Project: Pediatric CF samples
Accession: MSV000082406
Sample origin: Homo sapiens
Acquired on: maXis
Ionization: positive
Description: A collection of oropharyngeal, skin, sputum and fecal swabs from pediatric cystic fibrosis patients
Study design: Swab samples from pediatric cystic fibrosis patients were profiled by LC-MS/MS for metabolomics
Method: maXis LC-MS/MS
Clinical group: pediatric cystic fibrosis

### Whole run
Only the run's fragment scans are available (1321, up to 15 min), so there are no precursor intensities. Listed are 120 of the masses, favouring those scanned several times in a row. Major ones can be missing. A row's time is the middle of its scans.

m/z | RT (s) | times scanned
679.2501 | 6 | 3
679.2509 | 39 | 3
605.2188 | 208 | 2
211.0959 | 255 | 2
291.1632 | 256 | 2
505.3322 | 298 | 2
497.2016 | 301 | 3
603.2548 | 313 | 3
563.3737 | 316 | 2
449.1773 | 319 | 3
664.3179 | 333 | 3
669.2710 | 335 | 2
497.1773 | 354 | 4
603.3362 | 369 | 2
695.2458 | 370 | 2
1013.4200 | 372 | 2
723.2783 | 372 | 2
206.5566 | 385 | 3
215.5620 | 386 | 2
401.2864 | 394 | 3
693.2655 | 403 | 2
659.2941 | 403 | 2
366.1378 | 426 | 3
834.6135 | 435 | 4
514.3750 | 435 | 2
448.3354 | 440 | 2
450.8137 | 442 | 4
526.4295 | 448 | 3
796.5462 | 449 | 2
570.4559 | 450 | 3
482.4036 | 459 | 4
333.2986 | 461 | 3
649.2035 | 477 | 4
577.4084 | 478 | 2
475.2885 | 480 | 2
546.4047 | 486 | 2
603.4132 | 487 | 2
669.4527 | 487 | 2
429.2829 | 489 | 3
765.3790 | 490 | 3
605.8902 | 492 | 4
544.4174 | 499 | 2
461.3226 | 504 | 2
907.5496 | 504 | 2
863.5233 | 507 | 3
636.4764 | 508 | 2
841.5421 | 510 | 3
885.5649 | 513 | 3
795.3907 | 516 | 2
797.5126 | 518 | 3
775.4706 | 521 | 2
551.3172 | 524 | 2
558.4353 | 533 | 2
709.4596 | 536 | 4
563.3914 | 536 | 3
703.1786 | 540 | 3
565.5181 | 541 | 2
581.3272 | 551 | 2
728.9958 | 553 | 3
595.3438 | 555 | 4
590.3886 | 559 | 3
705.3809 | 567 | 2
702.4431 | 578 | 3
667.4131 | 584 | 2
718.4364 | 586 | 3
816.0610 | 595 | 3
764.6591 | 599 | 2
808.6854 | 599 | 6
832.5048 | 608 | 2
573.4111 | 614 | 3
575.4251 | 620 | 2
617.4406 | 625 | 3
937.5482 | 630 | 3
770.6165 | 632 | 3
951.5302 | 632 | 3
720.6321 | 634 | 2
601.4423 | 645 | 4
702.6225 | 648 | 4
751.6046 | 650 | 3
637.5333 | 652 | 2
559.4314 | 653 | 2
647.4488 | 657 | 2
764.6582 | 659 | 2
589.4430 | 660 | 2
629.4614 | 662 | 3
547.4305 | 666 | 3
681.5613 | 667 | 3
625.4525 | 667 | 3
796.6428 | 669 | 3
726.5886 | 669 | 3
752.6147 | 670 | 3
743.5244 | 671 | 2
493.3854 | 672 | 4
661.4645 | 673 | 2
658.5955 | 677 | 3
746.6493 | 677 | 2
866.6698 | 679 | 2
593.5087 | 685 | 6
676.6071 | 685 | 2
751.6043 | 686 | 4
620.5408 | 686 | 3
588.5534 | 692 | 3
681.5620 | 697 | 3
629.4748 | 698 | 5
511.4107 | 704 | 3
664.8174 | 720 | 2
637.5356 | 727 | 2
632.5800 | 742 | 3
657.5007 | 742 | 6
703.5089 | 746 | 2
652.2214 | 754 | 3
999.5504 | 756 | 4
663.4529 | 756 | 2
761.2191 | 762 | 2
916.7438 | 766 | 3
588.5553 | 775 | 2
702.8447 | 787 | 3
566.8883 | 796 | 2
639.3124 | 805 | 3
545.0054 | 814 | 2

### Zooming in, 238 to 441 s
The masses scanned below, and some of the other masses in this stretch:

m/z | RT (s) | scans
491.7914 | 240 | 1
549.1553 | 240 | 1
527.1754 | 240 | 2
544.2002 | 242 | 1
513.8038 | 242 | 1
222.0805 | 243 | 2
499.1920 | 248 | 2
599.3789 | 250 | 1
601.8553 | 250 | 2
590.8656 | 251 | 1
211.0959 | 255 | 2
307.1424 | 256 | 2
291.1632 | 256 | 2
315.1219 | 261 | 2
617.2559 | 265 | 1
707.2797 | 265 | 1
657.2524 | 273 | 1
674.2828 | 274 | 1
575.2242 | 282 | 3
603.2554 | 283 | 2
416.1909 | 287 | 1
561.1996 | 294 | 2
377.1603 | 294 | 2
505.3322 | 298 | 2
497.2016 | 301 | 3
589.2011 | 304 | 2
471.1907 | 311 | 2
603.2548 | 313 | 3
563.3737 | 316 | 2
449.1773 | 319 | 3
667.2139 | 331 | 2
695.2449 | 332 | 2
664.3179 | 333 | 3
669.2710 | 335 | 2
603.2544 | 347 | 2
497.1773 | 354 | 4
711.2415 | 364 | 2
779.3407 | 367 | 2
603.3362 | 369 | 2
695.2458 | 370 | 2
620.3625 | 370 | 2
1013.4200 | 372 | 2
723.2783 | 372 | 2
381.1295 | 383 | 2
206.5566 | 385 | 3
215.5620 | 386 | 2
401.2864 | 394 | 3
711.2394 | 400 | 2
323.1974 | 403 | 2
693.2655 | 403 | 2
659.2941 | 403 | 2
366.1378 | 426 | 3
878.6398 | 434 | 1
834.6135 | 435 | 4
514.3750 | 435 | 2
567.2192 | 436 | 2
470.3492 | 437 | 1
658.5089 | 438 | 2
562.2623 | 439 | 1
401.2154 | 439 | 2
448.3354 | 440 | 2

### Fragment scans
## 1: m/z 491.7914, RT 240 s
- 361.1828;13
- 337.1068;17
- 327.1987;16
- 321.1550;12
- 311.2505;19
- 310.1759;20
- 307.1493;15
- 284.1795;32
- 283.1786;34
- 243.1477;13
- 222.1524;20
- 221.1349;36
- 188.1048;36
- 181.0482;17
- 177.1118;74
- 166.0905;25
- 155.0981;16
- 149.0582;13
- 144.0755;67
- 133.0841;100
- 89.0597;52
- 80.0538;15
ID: By mass alone: 144.0755 C5H10N3O2+, 89.0597 C4H9O2+.

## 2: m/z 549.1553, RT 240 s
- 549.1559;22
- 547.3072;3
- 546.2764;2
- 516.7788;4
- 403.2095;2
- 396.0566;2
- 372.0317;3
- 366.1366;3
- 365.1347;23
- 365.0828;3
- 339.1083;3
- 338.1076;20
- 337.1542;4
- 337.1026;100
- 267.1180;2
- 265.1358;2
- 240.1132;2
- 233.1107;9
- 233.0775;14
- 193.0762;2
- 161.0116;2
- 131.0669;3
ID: Tentatively COc1cc(C(=O)OCC2OC(Oc3cc(OC)c(OC)c(OC)c3)C(O)C(O)C2O)cc(OC)c1O or a related isomer (C24H30O13, [M+Na]+). This ion alone may not settle the call.
Peaks: 233.0775 C11H14NaO4+; 337.1026 C18H18NaO5+; 365.1347 C20H22NaO5+; 549.1559 C24H30NaO13+ precursor

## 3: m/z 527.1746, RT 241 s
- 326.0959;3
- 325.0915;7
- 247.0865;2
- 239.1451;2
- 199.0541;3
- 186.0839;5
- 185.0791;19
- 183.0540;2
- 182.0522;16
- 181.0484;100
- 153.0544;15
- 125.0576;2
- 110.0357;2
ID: Appears at about the same time as scan 2, and together they fit one molecule, C24H30O13, as [M+Na]+ there and [M+H]+ here. So this ion is probably C24H31O13+.
Ranked candidates for C24H30O13 [M+H]+: COc1cc(C(=O)OCC2OC(Oc3cc(OC)c(OC)c(OC)c3)C(O)C(O)C2O)cc(OC)c1O 16%; not listed 84%
Peaks: 153.0544 C8H9O3+; 181.0484 C9H9O4+; 325.0915 C15H17O8+

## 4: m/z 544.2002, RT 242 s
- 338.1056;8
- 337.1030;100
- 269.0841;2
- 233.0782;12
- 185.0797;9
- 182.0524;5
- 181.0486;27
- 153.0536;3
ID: Appears at about the same time as scan 2, and the two masses fit one molecule, C24H30O13, as [M+Na]+ there and [M+NH4]+ here. The ion is then C24H34NO13+.

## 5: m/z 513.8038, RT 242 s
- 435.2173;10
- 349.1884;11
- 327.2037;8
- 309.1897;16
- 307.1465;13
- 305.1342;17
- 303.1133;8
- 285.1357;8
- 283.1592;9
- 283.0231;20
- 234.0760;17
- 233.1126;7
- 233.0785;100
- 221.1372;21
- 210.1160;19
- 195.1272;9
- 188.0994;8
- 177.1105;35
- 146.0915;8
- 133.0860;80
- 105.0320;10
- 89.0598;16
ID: By mass alone: 146.0915 C5H12N3O2+, 133.0860 C6H13O3+, 89.0598 C4H9O2+.

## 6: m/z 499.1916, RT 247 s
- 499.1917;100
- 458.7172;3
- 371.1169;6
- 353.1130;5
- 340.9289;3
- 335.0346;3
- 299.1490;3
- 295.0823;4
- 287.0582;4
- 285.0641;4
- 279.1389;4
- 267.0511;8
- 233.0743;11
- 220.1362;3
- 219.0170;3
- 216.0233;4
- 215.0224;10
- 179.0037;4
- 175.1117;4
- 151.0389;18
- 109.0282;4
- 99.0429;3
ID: Ion formula probably C25H32NaO9+. This ion alone may not settle the call.

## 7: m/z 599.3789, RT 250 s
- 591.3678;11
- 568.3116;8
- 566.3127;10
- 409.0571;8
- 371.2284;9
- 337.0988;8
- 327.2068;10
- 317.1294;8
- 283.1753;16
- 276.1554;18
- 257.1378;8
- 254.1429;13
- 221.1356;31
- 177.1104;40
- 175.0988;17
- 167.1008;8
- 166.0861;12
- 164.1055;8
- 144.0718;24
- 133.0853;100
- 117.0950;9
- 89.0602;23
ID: Ion formula probably C32H55O10+. This scan alone may not settle the call.

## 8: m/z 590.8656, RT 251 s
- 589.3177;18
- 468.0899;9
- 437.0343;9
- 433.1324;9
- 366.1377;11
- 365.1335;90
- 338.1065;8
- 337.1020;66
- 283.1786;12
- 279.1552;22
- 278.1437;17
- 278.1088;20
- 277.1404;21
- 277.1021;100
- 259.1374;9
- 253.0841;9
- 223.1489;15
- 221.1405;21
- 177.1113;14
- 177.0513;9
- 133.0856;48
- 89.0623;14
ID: By mass alone: 133.0856 C6H13O3+.

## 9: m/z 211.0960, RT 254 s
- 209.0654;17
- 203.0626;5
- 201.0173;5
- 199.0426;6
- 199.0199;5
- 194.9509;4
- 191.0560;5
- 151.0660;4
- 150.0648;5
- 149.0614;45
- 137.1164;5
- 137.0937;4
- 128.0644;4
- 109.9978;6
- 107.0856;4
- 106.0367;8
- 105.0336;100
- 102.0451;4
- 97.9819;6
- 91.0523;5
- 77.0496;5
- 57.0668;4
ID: Likely 2-(2-Hydroxyethoxy)ethyl benzoate, O=C(OCCOCCO)c1ccccc1 (C11H14O4, [M+H]+). Likely class: Benzene and substituted derivatives. This scan alone may not settle the call.
Ranked candidates for C11H14O4 [M+H]+: 2-(2-Hydroxyethoxy)ethyl benzoate, O=C(OCCOCCO)c1ccccc1 71%; not listed 29%
Peaks: 105.0336 C7H5O+ benzoyl

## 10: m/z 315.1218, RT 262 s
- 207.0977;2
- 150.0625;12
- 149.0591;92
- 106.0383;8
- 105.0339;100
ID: Tentatively Diethylene glycol dibenzoate, O=C(OCCOCCOC(=O)c1ccccc1)c1ccccc1 or a related isomer (C18H18O5, [M+H]+). This scan alone may not settle the call.
Ranked candidates for C18H18O5 [M+H]+: Diethylene glycol dibenzoate, O=C(OCCOCCOC(=O)c1ccccc1)c1ccccc1 39%; 2-[2-(2-benzoyloxyethoxy)ethyl]benzoic acid, O=C(OCCOCCc1ccccc1C(=O)O)c1ccccc1 7%; not listed 54%
Peaks: 105.0339 C7H5O+; 149.0591 C9H9O2+

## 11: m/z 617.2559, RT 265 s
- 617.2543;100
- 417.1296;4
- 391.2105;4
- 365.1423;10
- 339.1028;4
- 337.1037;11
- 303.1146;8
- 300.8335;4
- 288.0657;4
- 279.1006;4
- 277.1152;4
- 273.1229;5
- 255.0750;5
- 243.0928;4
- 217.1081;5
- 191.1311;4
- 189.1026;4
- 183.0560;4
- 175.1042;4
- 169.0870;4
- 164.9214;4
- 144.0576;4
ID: Ion formula probably C30H42NaO12+. This scan alone may not settle the call.

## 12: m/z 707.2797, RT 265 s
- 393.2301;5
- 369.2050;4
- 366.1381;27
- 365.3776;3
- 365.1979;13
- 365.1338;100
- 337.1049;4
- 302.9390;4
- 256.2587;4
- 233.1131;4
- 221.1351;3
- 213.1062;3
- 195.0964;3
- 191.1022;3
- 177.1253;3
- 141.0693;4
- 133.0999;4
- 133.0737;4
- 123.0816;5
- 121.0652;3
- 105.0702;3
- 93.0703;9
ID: Ion formula probably C40H44NaO10+.
Peaks: 93.0703 C7H9+; 133.0999 C10H13+; 365.1338 C20H22NaO5+; 369.2050 C23H29O4+

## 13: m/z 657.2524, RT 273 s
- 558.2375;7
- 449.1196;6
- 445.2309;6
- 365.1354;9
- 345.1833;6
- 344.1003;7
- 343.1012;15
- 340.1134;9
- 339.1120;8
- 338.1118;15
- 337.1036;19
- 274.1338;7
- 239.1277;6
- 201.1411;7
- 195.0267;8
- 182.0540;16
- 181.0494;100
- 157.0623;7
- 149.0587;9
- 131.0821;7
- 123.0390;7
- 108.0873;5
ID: Ion formula probably C34H41O13+.
Peaks: 149.0587 C9H9O2+; 181.0494 C9H9O4+; 239.1277 C13H19O4+; 343.1012 C15H19O9+; 345.1833 C24H25O2+; 365.1354 C22H21O5+; 449.1196 C25H21O8+

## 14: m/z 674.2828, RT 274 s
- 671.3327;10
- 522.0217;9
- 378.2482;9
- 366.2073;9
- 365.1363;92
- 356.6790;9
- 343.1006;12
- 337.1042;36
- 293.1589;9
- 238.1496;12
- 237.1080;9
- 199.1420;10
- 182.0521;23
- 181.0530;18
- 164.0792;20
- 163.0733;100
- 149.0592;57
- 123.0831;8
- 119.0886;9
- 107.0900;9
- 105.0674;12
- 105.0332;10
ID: Ion formula probably C34H44NO13+. This ion alone may not settle the call.

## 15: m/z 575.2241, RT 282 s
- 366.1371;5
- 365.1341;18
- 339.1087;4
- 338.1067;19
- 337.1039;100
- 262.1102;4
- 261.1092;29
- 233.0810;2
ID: Ion C31H36NaO9+, likely [M+Na]+ of C31H36O9; structure open.
Peaks: 261.1092 C13H18NaO4+; 337.1039 C18H18NaO5+; 365.1341 C20H22NaO5+

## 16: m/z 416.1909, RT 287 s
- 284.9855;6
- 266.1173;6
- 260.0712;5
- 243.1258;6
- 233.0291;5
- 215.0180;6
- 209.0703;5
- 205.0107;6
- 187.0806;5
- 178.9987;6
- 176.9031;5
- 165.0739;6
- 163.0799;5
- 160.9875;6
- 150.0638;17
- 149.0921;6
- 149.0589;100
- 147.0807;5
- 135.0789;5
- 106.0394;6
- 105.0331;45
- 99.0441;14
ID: Ion formula probably C19H30NO9+. This scan alone may not settle the call.
Ranked candidates for C19H26O9 [M+NH4]+: O=C(O)CCC(=O)OCCOCCOCCOCCOC(=O)c1ccccc1 (in silico) 12%; not listed 88%
Peaks: 99.0441 C5H7O2+; 105.0331 C7H5O+; 147.0807 C10H11O+; 149.0589 C9H9O2+; 215.0180 C8H7O7+; 233.0291 C8H9O8+; 266.1173 C17H16NO2+

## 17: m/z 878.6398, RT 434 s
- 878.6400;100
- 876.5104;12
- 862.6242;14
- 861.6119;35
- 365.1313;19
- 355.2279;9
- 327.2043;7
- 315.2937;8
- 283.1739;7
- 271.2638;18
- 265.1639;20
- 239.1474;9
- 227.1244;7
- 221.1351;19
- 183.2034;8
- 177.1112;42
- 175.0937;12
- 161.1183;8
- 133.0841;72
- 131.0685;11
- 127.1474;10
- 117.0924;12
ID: Ion formula probably C43H92NO16+.

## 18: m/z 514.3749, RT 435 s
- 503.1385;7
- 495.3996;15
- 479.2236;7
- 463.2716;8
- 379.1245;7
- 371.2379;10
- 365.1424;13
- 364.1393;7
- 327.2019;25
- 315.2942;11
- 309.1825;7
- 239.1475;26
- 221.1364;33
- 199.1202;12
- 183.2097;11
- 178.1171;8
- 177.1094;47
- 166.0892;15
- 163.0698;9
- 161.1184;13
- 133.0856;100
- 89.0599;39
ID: By mass alone: 133.0856 C6H13O3+, 89.0599 C4H9O2+.

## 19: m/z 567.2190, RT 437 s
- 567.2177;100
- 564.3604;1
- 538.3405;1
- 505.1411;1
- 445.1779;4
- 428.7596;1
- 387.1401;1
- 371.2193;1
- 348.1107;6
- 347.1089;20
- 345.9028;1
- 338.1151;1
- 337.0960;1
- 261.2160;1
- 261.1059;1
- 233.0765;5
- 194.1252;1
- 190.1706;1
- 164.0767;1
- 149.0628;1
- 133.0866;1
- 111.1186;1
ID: Ion formula probably C29H36NaO10+. This scan alone may not settle the call.
Peaks: 233.0765 C11H14NaO4+; 347.1089 C16H20NaO7+; 387.1401 C19H24NaO7+; 567.2177 C29H36NaO10+ precursor

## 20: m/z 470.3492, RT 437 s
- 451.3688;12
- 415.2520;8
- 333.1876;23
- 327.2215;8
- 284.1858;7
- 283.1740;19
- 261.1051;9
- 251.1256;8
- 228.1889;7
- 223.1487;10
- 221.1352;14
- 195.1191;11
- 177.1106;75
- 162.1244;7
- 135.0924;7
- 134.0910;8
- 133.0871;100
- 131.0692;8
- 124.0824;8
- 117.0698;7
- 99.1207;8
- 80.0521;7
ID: By mass alone: 117.0698 C9H9+.

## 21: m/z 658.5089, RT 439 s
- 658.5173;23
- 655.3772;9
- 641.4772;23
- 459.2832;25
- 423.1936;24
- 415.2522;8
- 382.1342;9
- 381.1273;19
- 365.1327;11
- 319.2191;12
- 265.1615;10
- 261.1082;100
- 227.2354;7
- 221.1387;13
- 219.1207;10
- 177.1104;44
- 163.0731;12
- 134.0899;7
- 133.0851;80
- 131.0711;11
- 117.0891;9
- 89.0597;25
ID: Ion C33H72NO11+, likely [M+NH4]+ of C33H68O11; structure open.

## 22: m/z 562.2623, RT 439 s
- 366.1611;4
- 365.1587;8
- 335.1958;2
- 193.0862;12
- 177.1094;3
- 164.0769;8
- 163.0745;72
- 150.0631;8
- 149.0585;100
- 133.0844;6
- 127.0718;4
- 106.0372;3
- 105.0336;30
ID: Ion C29H40NO10+, likely [M+NH4]+ of C29H36O10; structure open. Likely class: Benzene and substituted derivatives.
Peaks: 105.0336 C7H5O+; 149.0585 C9H9O2+; 163.0745 C10H11O2+; 193.0862 C11H13O3+; 365.1587 C19H25O7+

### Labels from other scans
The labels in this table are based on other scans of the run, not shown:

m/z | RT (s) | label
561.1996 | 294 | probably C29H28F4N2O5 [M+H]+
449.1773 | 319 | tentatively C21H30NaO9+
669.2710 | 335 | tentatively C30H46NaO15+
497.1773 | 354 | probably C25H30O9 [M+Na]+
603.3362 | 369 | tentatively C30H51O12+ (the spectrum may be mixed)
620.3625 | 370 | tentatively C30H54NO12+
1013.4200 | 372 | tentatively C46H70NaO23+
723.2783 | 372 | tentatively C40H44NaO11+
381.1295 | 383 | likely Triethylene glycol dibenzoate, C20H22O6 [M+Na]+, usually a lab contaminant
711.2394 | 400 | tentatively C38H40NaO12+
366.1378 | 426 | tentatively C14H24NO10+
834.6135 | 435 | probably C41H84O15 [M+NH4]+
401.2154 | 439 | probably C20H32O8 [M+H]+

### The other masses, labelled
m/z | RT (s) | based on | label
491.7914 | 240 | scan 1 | not assigned
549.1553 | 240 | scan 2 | tentatively COc1cc(C(=O)OCC2OC(Oc3cc(OC)c(OC)c(OC)c3)C(O)C(O)C2O)cc(OC)c1O or an isomer, C24H30O13 [M+Na]+
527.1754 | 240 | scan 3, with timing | probably [M+H]+ of the molecule that gives 549.1553 (C24H30O13)
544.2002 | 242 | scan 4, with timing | probably [M+NH4]+ of the molecule that gives 549.1553 (C24H30O13)
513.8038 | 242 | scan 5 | not assigned
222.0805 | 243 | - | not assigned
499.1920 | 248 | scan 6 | tentatively C25H32NaO9+
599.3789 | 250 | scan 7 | tentatively C32H55O10+
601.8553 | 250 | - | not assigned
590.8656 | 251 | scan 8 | not assigned
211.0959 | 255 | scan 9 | likely 2-(2-Hydroxyethoxy)ethyl benzoate, C11H14O4 [M+H]+, usually a lab contaminant
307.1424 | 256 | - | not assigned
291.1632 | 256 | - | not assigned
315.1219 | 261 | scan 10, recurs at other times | tentatively Diethylene glycol dibenzoate or an isomer, C18H18O5 [M+H]+, usually a lab contaminant (perhaps background, or a peak's tail)
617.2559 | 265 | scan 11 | tentatively C30H42NaO12+
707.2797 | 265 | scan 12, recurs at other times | tentatively C40H44NaO10+ (perhaps background, or a peak's tail)
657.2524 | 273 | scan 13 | tentatively C34H41O13+
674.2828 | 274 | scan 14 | tentatively C34H44NO13+
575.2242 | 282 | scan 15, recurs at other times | probably C31H36O9 [M+Na]+ (perhaps background, or a peak's tail)
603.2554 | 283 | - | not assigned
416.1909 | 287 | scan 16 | tentatively C19H30NO9+
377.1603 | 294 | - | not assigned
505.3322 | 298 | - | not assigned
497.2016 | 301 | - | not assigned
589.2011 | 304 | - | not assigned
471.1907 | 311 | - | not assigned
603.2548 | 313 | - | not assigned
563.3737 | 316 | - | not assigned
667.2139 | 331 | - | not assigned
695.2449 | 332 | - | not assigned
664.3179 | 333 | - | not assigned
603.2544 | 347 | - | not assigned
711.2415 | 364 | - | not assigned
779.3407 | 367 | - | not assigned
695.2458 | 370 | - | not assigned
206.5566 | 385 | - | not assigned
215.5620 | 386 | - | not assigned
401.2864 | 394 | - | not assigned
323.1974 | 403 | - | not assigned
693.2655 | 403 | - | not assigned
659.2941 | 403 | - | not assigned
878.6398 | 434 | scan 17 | tentatively C43H92NO16+
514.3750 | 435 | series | probably an ethoxylated polymer, one of a series 44.026 Da apart in neutral mass
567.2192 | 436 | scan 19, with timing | probably [M+Na]+ of the molecule that gives 562.2623 (C29H36O10)
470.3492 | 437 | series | probably an ethoxylated polymer, one of a series 44.026 Da apart in neutral mass
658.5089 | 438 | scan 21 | probably C33H68O11 [M+NH4]+
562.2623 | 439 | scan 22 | probably C29H36O10 [M+NH4]+
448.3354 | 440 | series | probably an ethoxylated polymer, one of a series 44.026 Da apart in neutral mass

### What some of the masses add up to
- At 240 s, 3 masses probably come from one molecule, tentatively COc1cc(C(=O)OCC2OC(Oc3cc(OC)c(OC)c(OC)c3)C(O)C(O)C2O)cc(OC)c1O or an isomer (C24H30O13): 549.1553 [M+Na]+, 527.1754 [M+H]+ and 544.2002 [M+NH4]+.
- At 439 s, 2 masses probably come from one molecule, C29H36O10: 562.2623 [M+NH4]+ and 567.2192 [M+Na]+.